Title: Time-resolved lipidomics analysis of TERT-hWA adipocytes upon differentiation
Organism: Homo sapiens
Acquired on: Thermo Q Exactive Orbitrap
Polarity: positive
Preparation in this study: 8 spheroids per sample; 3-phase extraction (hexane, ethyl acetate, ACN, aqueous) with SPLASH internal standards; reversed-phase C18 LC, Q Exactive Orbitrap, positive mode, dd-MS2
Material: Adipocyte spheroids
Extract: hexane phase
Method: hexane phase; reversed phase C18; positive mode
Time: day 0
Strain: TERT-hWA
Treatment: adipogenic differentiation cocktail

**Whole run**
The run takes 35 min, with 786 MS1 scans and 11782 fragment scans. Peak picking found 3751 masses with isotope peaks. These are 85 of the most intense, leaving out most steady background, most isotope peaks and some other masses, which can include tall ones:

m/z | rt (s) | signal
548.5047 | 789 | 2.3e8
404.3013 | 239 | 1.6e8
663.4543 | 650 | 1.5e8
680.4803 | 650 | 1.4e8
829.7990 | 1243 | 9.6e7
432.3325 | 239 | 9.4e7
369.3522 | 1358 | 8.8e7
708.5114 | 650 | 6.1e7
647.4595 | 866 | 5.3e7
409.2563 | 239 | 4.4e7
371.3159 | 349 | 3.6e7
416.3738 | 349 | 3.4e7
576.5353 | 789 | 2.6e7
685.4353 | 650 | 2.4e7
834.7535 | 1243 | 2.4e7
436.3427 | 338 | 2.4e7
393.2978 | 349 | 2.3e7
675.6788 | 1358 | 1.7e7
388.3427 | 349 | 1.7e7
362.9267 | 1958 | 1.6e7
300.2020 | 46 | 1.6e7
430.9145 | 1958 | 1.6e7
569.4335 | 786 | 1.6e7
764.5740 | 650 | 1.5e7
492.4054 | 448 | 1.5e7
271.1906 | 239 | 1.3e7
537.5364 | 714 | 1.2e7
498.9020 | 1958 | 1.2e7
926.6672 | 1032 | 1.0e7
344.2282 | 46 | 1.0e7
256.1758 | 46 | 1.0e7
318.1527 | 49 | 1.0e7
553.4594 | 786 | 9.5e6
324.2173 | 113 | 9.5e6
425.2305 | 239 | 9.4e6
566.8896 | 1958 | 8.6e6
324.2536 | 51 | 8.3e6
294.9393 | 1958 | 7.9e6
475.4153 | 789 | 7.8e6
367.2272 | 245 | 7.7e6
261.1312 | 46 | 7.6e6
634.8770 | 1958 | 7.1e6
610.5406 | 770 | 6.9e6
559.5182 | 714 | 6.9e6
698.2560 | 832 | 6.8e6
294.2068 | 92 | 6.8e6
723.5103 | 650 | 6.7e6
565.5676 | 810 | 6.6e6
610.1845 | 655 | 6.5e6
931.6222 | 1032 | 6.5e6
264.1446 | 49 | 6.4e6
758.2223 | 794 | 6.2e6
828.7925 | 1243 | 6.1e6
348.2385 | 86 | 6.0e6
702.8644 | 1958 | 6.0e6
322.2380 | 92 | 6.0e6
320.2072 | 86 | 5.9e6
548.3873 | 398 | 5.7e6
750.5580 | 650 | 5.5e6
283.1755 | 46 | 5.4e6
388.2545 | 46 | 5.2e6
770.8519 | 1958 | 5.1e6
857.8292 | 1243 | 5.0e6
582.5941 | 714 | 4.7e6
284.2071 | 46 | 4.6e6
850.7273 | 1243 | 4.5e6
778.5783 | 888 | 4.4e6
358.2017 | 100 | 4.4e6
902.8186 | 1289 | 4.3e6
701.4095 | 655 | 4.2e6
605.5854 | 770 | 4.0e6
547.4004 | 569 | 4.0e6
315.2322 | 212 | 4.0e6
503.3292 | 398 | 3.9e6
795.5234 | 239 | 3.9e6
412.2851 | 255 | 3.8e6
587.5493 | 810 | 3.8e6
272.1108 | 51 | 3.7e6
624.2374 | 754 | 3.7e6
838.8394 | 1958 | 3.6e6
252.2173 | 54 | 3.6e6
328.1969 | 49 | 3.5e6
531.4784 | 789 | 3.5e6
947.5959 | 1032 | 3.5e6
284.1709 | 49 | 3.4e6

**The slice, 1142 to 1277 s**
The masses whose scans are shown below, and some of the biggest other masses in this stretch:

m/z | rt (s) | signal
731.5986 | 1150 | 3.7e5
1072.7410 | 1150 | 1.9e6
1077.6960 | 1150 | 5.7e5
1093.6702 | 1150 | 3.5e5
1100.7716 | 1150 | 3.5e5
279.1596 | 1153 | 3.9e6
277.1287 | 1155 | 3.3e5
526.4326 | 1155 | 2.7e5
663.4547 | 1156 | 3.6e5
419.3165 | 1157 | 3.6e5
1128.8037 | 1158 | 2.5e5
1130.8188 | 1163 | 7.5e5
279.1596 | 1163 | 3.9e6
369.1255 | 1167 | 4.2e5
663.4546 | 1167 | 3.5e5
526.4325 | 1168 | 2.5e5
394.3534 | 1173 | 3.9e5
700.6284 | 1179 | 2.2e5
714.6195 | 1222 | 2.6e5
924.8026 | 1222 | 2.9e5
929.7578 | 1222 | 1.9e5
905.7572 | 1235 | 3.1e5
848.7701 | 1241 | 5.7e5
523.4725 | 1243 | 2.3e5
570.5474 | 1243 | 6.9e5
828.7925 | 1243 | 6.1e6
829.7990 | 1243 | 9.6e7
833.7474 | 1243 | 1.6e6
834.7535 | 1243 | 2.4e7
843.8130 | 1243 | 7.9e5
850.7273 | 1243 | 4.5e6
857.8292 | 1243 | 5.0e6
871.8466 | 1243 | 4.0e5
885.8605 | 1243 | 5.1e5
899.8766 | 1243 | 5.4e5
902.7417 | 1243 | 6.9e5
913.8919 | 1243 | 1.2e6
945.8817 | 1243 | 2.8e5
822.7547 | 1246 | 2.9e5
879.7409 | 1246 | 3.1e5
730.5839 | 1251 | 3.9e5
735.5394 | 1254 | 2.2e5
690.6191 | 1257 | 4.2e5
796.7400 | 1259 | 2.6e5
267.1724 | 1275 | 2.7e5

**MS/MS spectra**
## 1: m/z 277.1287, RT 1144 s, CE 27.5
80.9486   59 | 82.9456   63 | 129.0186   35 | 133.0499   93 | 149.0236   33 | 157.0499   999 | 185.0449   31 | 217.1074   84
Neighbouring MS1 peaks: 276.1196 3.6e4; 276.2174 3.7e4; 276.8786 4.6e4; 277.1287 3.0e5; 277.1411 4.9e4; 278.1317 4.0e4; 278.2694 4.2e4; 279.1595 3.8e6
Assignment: Level 2: Triethyl citrate | C12H20O7 | [M+H]+ | CCOC(=O)CC(O)(CC(=O)OCC)C(=O)OCC. Class: Organic acids and derivatives / Carboxylic acids and derivatives.
Fragment ions:
  157.0499 C7H9O4+
  133.0499 C5H9O4+
  129.0186 C5H5O4+

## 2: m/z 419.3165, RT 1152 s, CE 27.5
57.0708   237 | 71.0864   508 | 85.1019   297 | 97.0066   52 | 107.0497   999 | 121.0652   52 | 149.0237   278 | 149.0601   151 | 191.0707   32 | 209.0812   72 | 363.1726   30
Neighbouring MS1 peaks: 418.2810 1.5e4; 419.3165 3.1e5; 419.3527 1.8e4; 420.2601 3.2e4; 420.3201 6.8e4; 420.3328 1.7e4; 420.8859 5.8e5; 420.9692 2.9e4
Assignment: C26H43O4+; most likely C26H42O4 as [M+H]+. No structure assigned. Confidence 0.98.
Fragment ions:
  209.0812 C11H13O4+
  149.0601 C9H9O2+
  149.0237 C8H5O3+
  121.0652 C8H9O+
  107.0497 C7H7O+
  85.1019 C6H13+
  71.0864 C5H11+
  57.0708 C4H9+

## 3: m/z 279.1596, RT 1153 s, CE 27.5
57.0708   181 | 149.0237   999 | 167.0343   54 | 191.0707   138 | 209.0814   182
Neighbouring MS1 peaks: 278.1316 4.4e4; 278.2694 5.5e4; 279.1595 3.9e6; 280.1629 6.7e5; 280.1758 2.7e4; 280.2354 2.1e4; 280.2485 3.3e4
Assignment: C16H23O4+; most likely C16H22O4 as [M+H]+. No structure assigned. Confidence 0.96. Likely class: Benzene and substituted derivatives.
Fragment ions:
  209.0814 C11H13O4+ (loss of C5H10)
  191.0707 C11H11O3+ (loss of C5H12O)
  167.0343 C8H7O4+
  149.0237 C8H5O3+
  57.0708 C4H9+
Possible structures for C16H22O4 [M+H]+ (probability):
  2-O-pentan-2-yl 1-O-propyl benzene-1,2-dicarboxylate, CCCOC(=O)c1ccccc1C(=O)OC(C)CCC, p=0.06
  Dibutyl phthalate, CCCCOC(=O)c1ccccc1C(=O)OCCCC, p=0.04
  Diisobutyl phthalate, CC(C)COC(=O)c1ccccc1C(=O)OCC(C)C, p=0.03
  other, p=0.87

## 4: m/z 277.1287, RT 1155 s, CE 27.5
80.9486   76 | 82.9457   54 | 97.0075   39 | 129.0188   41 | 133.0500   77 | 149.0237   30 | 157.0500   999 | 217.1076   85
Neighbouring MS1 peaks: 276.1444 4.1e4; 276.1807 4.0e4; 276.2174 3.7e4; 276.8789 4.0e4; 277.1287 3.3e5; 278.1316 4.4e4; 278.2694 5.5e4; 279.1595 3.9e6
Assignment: Neutral formula C12H20O7 ([M+H]+); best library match Triethyl citrate, SMILES O=C(OCC)C(O)(CC(=O)OCC)CC(=O)OCC. Belongs to Organic acids and derivatives > Carboxylic acids and derivatives.
Fragment ions:
  157.0500 C7H9O4+
  133.0500 C5H9O4+
  129.0188 C5H5O4+

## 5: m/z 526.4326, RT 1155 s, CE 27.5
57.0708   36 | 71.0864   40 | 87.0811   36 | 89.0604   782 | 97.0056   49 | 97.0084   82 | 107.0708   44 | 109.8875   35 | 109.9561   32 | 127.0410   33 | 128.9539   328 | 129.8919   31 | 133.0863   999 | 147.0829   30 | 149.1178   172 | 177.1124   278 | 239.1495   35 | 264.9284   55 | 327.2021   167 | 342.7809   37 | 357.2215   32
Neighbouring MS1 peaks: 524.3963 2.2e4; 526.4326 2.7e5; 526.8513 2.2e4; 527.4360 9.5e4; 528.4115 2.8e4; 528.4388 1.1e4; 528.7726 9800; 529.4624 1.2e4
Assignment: C27H60NO8+; most likely C27H56O8 as [M+NH4]+. No structure assigned. Confidence 0.91. Likely class: Organooxygen compounds.
Fragment ions:
  327.2021 C14H31O8+
  149.1178 C7H17O3+
  107.0708 C4H11O3+
  71.0864 C5H11+
Possible structures for C27H56O8 [M+NH4]+ (probability):
  CCCCCCCCCCCCCOCCOCCOCCOCCOCCOCCOCCO, p=0.27
  CC(C)CCCCCCCCCCOCCOCCOCCOCCOCCOCCOCCO, p=0.07
  CCCCCCCCCCCC(C)OCCOCCOCCOCCOCCOCCOCCO (in silico), p=0.04
  other, p=0.62

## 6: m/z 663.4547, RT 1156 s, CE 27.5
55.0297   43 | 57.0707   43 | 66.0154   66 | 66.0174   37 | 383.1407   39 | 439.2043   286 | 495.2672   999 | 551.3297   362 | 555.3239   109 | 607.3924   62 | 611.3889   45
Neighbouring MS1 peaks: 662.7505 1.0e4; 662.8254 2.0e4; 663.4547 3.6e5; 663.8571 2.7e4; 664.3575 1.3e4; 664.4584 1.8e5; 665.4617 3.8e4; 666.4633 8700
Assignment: [M+H]+, C42H63O4P, CC(C)(C)c1ccc(OP(=O)(Oc2ccc(C(C)(C)C)cc2C(C)(C)C)Oc2ccc(C(C)(C)C)cc2C(C)(C)C)c(C(C)(C)C)c1, Tris(2,4-di-tert-butylphenyl)phosphate [level 2] A positional isomer or stereoisomer could give the same spectrum. (Organic phosphoric acids and derivatives).
Fragment ions:
  607.3924 C38H56O4P+ (loss of C4H8)
  551.3297 C34H48O4P+
  495.2672 C30H40O4P+
  439.2043 C26H32O4P+
  383.1407 C22H24O4P+

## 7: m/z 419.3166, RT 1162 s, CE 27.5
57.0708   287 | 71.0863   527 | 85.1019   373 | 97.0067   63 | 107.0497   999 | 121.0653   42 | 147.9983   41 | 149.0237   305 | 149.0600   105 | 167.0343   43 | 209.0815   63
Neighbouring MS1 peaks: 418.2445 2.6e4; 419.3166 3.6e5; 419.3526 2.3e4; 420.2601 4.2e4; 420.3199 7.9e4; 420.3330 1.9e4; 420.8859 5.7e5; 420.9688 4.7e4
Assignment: C26H43O4+; most likely C26H42O4 as [M+H]+. No structure assigned. Confidence 0.98.
Fragment ions:
  209.0815 C11H13O4+
  167.0343 C8H7O4+
  149.0600 C9H9O2+
  149.0237 C8H5O3+
  121.0653 C8H9O+
  107.0497 C7H7O+
  85.1019 C6H13+
  71.0863 C5H11+
  57.0708 C4H9+

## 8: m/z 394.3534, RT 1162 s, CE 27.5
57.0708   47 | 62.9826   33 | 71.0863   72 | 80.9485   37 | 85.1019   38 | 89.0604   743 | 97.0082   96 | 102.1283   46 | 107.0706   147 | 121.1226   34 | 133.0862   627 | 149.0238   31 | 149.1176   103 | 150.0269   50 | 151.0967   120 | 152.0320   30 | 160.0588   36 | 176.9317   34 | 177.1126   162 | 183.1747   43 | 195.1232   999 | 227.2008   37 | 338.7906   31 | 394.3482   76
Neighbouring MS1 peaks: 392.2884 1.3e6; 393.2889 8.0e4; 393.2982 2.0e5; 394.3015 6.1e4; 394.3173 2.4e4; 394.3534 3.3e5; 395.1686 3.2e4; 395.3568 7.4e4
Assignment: C21H48NO5+; most likely C21H44O5 as [M+NH4]+. No structure assigned. Confidence 0.95. Likely class: Organooxygen compounds.
Fragment ions:
  195.1232 C8H19O5+
  183.1747 C12H23O+
  151.0967 C6H15O4+
  149.1176 C7H17O3+
  107.0706 C4H11O3+
  71.0863 C5H11+
  57.0708 C4H9+
Possible structures for C21H44O5 [M+NH4]+ (probability):
  2-[2-[2-(2-tridecoxyethoxy)ethoxy]ethoxy]ethanol, CCCCCCCCCCCCCOCCOCCOCCOCCO, p=0.13
  2-[2-[2-(2-tridecan-7-yloxyethoxy)ethoxy]ethoxy]ethanol, CCCCCCC(CCCCCC)OCCOCCOCCOCCO, p=0.06
  CCCCCCCCCCCC(C)OCCOCCOCCOCCO (in silico), p=0.04
  other, p=0.77

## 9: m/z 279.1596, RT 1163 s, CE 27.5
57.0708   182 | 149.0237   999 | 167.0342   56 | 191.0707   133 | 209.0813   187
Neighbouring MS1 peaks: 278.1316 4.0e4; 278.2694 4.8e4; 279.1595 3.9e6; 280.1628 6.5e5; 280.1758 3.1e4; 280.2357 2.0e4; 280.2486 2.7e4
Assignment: C16H23O4+; most likely C16H22O4 as [M+H]+. No structure assigned. Confidence 0.96. Likely class: Benzene and substituted derivatives.
Fragment ions:
  209.0813 C11H13O4+ (loss of C5H10)
  191.0707 C11H11O3+ (loss of C5H12O)
  167.0342 C8H7O4+
  149.0237 C8H5O3+
  57.0708 C4H9+
Possible structures for C16H22O4 [M+H]+ (probability):
  2-O-pentan-2-yl 1-O-propyl benzene-1,2-dicarboxylate, CCCOC(=O)c1ccccc1C(=O)OC(C)CCC, p=0.06
  Dibutyl phthalate, CCCCOC(=O)c1ccccc1C(=O)OCCCC, p=0.04
  Diisobutyl phthalate, CC(C)COC(=O)c1ccccc1C(=O)OCC(C)C, p=0.03
  other, p=0.87

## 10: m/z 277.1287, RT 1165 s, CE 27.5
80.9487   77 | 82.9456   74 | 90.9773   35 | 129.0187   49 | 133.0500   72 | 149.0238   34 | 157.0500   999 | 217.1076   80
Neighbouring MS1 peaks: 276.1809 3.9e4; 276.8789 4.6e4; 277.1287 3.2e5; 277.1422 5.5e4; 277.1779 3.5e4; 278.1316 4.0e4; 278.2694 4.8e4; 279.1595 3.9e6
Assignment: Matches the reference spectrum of Triethyl citrate. Formula C12H20O7, ion [M+H]+, structure CCOC(=O)CC(O)(CC(=O)OCC)C(=O)OCC. Isomers are not excluded. Belongs to Carboxylic acids and derivatives.
Fragment ions:
  157.0500 C7H9O4+
  133.0500 C5H9O4+
  129.0187 C5H5O4+

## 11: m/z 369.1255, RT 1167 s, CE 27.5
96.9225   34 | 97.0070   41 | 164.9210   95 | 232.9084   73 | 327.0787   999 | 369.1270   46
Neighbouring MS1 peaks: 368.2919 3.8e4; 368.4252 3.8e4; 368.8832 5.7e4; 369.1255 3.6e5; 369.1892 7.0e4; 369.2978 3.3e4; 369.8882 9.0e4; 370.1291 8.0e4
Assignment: C21H22O4P+; most likely C21H21O4P as [M+H]+. No structure assigned. Confidence 0.97. Likely class: Organic phosphoric acids and derivatives.
Fragment ions:
  369.1270 C21H22O4P+ precursor
  327.0787 C18H16O4P+ (loss of C3H6)
Possible structures for C21H21O4P [M+H]+ (probability):
  2-Isopropylphenyl diphenyl phosphate, CC(C)c1ccccc1OP(=O)(Oc1ccccc1)Oc1ccccc1, p=0.24
  diphenyl (4-propan-2-ylphenyl) phosphate, CC(C)c1ccc(OP(=O)(Oc2ccccc2)Oc2ccccc2)cc1, p=0.07
  other, p=0.69

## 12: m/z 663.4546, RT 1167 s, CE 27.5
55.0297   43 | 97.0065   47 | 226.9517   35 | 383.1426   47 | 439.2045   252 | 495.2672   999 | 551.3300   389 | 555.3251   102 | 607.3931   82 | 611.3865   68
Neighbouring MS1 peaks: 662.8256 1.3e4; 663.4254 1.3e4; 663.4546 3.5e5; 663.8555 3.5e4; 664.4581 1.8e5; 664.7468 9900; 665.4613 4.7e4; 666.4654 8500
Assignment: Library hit: Tris(2,4-di-tert-butylphenyl)phosphate; C42H63O4P; [M+H]+; CC(C)(C)c1ccc(OP(=O)(Oc2ccc(C(C)(C)C)cc2C(C)(C)C)Oc2ccc(C(C)(C)C)cc2C(C)(C)C)c(C(C)(C)C)c1. Compound class: Organic phosphoric acids and derivatives.
Fragment ions:
  607.3931 C38H56O4P+ (loss of C4H8)
  551.3300 C34H48O4P+
  495.2672 C30H40O4P+
  439.2045 C26H32O4P+
  383.1426 C22H24O4P+

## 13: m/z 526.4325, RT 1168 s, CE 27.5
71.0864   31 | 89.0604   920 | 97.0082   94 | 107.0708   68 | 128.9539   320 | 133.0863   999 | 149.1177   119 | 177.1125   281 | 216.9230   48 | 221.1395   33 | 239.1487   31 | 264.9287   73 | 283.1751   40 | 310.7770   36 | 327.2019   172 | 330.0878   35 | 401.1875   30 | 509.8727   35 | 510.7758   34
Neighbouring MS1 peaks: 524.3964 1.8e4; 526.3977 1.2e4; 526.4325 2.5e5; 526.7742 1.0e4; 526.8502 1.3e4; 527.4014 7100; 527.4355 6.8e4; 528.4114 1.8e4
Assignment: C27H60NO8+; most likely C27H56O8 as [M+NH4]+. No structure assigned. Confidence 0.92. Likely class: Organooxygen compounds.
Fragment ions:
  327.2019 C14H31O8+
  149.1177 C7H17O3+
  107.0708 C4H11O3+
Possible structures for C27H56O8 [M+NH4]+ (probability):
  CCCCCCCCCCCCCOCCOCCOCCOCCOCCOCCOCCO, p=0.27
  CC(C)CCCCCCCCCCOCCOCCOCCOCCOCCOCCOCCO, p=0.07
  CCCCCCCCCCCC(C)OCCOCCOCCOCCOCCOCCOCCO (in silico), p=0.04
  other, p=0.62

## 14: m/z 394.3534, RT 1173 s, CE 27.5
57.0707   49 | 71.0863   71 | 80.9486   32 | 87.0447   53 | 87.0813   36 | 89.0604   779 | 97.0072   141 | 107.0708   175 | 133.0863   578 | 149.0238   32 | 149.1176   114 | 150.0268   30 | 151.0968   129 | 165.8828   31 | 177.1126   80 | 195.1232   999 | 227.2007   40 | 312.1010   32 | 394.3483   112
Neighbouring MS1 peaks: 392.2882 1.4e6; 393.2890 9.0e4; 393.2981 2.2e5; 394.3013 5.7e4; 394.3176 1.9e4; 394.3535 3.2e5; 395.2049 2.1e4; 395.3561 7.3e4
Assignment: C21H48NO5+; most likely C21H44O5 as [M+NH4]+. No structure assigned. Confidence 0.96. Likely class: Organooxygen compounds.
Fragment ions:
  195.1232 C8H19O5+
  151.0968 C6H15O4+
  149.1176 C7H17O3+
  107.0708 C4H11O3+
  87.0447 C4H7O2+
  71.0863 C5H11+
  57.0707 C4H9+
Possible structures for C21H44O5 [M+NH4]+ (probability):
  2-[2-[2-(2-tridecoxyethoxy)ethoxy]ethoxy]ethanol, CCCCCCCCCCCCCOCCOCCOCCOCCO, p=0.13
  2-[2-[2-(2-tridecan-7-yloxyethoxy)ethoxy]ethoxy]ethanol, CCCCCCC(CCCCCC)OCCOCCOCCOCCO, p=0.06
  CCCCCCCCCCCC(C)OCCOCCOCCOCCO (in silico), p=0.04
  other, p=0.77

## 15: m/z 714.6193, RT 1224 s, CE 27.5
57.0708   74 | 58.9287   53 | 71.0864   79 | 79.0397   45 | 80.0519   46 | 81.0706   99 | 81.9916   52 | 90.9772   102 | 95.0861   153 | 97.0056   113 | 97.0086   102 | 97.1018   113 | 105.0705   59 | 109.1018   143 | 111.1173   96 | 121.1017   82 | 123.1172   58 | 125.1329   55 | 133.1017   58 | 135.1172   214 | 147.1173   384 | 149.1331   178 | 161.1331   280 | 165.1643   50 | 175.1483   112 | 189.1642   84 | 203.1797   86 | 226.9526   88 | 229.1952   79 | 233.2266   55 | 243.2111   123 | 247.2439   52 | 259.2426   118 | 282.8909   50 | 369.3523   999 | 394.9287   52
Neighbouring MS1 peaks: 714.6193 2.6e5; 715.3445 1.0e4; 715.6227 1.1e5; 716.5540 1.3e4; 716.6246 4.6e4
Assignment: CE 22:6, C49H76O2, [M+NH4]+; cholesteryl ester by its class-specific fragments.
Fragment ions:
  369.3523 C27H45+
  259.2426 C19H31+
  243.2111 C18H27+
  233.2266 C17H29+
  229.1952 C17H25+
  203.1797 C15H23+
  189.1642 C14H21+
  175.1483 C13H19+
  165.1643 C12H21+
  161.1331 C12H17+
  149.1331 C11H17+
  147.1173 C11H15+
  135.1172 C10H15+
  133.1017 C10H13+
  125.1329 C9H17+
  123.1172 C9H15+
  121.1017 C9H13+
  111.1173 C8H15+
  109.1018 C8H13+
  105.0705 C8H9+
  97.1018 C7H13+
  95.0861 C7H11+
  81.9916 C3NO2+
  81.0706 C6H9+
  71.0864 C5H11+
  57.0708 C4H9+

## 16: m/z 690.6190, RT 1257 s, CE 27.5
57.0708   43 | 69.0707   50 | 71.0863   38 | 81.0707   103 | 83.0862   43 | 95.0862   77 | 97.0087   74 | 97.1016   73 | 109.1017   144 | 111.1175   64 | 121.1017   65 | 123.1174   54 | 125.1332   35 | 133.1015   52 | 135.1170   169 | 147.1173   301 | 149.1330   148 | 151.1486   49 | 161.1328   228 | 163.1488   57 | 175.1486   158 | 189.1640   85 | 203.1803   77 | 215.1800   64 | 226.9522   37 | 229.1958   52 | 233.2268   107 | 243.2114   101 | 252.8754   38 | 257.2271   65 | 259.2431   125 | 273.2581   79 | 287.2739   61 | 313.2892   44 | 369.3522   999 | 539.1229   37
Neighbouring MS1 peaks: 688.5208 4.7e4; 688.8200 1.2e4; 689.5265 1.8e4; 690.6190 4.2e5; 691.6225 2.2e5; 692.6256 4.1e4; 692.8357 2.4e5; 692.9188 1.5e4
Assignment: CE 20:4, C47H76O2, [M+NH4]+; cholesteryl ester by its class-specific fragments. Double-bond position and branching are not determined.
Fragment ions:
  369.3522 C27H45+
  313.2892 C23H37+
  287.2739 C21H35+
  273.2581 C20H33+
  259.2431 C19H31+
  257.2271 C19H29+
  243.2114 C18H27+
  233.2268 C17H29+
  229.1958 C17H25+
  215.1800 C16H23+
  203.1803 C15H23+
  189.1640 C14H21+
  175.1486 C13H19+
  163.1488 C12H19+
  161.1328 C12H17+
  151.1486 C11H19+
  149.1330 C11H17+
  147.1173 C11H15+
  135.1170 C10H15+
  133.1015 C10H13+
  123.1174 C9H15+
  121.1017 C9H13+
  111.1175 C8H15+
  109.1017 C8H13+
  97.1016 C7H13+
  95.0862 C7H11+
  83.0862 C6H11+
  81.0707 C6H9+
  69.0707 C5H9+
  57.0708 C4H9+

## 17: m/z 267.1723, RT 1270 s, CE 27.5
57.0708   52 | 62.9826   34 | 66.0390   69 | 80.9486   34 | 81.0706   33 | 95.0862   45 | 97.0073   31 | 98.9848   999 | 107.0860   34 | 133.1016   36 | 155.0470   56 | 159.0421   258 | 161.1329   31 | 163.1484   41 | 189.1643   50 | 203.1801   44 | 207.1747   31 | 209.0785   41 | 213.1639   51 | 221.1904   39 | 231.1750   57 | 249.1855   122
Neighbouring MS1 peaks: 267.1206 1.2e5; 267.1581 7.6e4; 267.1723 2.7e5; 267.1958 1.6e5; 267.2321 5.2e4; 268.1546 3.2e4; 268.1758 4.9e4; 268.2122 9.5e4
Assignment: C12H28O4P+; most likely C12H27O4P as [M+H]+. No structure assigned. Confidence 0.90. Likely class: Organic phosphoric acids and derivatives.
Fragment ions:
  163.1484 C12H19+
  155.0470 C4H12O4P+
  98.9848 H4O4P+
  95.0862 C7H11+
  57.0708 C4H9+
Possible structures for C12H27O4P [M+H]+ (probability):
  Tributyl phosphate, CCCCOP(=O)(OCCCC)OCCCC, p=0.35
  Triisobutyl phosphate, CC(C)COP(=O)(OCC(C)C)OCC(C)C, p=0.09
  other, p=0.56

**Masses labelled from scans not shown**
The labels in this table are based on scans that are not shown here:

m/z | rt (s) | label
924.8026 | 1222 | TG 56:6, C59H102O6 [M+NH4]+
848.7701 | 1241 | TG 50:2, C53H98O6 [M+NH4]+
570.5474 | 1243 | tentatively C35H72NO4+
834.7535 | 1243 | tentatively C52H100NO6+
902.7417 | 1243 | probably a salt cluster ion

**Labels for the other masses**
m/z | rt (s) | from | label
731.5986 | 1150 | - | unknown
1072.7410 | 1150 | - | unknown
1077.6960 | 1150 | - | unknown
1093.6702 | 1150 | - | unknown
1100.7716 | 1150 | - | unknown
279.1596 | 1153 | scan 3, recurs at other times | probably C16H22O4 [M+H]+ (perhaps background, or a peak's tail)
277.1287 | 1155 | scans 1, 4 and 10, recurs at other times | putatively Triethyl citrate, C12H20O7 [M+H]+, usually a lab contaminant (perhaps background, or a peak's tail)
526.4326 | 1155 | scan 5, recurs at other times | probably C27H56O8 [M+NH4]+ (perhaps background, or a peak's tail)
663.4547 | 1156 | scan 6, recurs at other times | putatively Tris(2,4-di-tert-butylphenyl)phosphate, C42H63O4P [M+H]+, usually a lab contaminant (perhaps background, or a peak's tail)
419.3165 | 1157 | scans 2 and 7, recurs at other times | probably C26H42O4 [M+H]+ (perhaps background, or a peak's tail)
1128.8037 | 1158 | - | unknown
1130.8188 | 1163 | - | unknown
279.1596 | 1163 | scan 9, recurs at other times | probably C16H22O4 [M+H]+ (perhaps background, or a peak's tail)
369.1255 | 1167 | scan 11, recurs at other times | probably C21H21O4P [M+H]+ (perhaps background, or a peak's tail)
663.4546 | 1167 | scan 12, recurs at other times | putatively Tris(2,4-di-tert-butylphenyl)phosphate, C42H63O4P [M+H]+, usually a lab contaminant (perhaps background, or a peak's tail)
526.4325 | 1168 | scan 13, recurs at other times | probably C27H56O8 [M+NH4]+ (perhaps background, or a peak's tail)
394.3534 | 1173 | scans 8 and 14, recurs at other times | probably C21H44O5 [M+NH4]+ (perhaps background, or a peak's tail)
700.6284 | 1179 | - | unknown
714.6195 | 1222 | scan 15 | CE 22:6, C49H76O2 [M+NH4]+
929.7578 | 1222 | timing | probably [M+Na]+ of the molecule that gives 924.8026 (TG 56:6)
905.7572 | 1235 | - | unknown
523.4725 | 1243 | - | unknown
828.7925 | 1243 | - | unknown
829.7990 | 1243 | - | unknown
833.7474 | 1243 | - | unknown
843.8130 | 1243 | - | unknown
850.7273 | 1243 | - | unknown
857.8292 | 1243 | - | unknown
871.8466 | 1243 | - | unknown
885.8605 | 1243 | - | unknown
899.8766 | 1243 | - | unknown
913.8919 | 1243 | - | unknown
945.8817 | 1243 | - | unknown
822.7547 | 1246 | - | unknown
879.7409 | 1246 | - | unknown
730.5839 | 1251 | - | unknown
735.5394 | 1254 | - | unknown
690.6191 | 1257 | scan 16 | CE 20:4, C47H76O2 [M+NH4]+
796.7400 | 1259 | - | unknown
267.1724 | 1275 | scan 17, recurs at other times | probably C12H27O4P [M+H]+ (perhaps background, or a peak's tail)

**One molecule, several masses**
- At 1222 s, 2 masses probably come from one molecule, TG 56:6 (C59H102O6): 924.8026 [M+NH4]+ and 929.7578 [M+Na]+.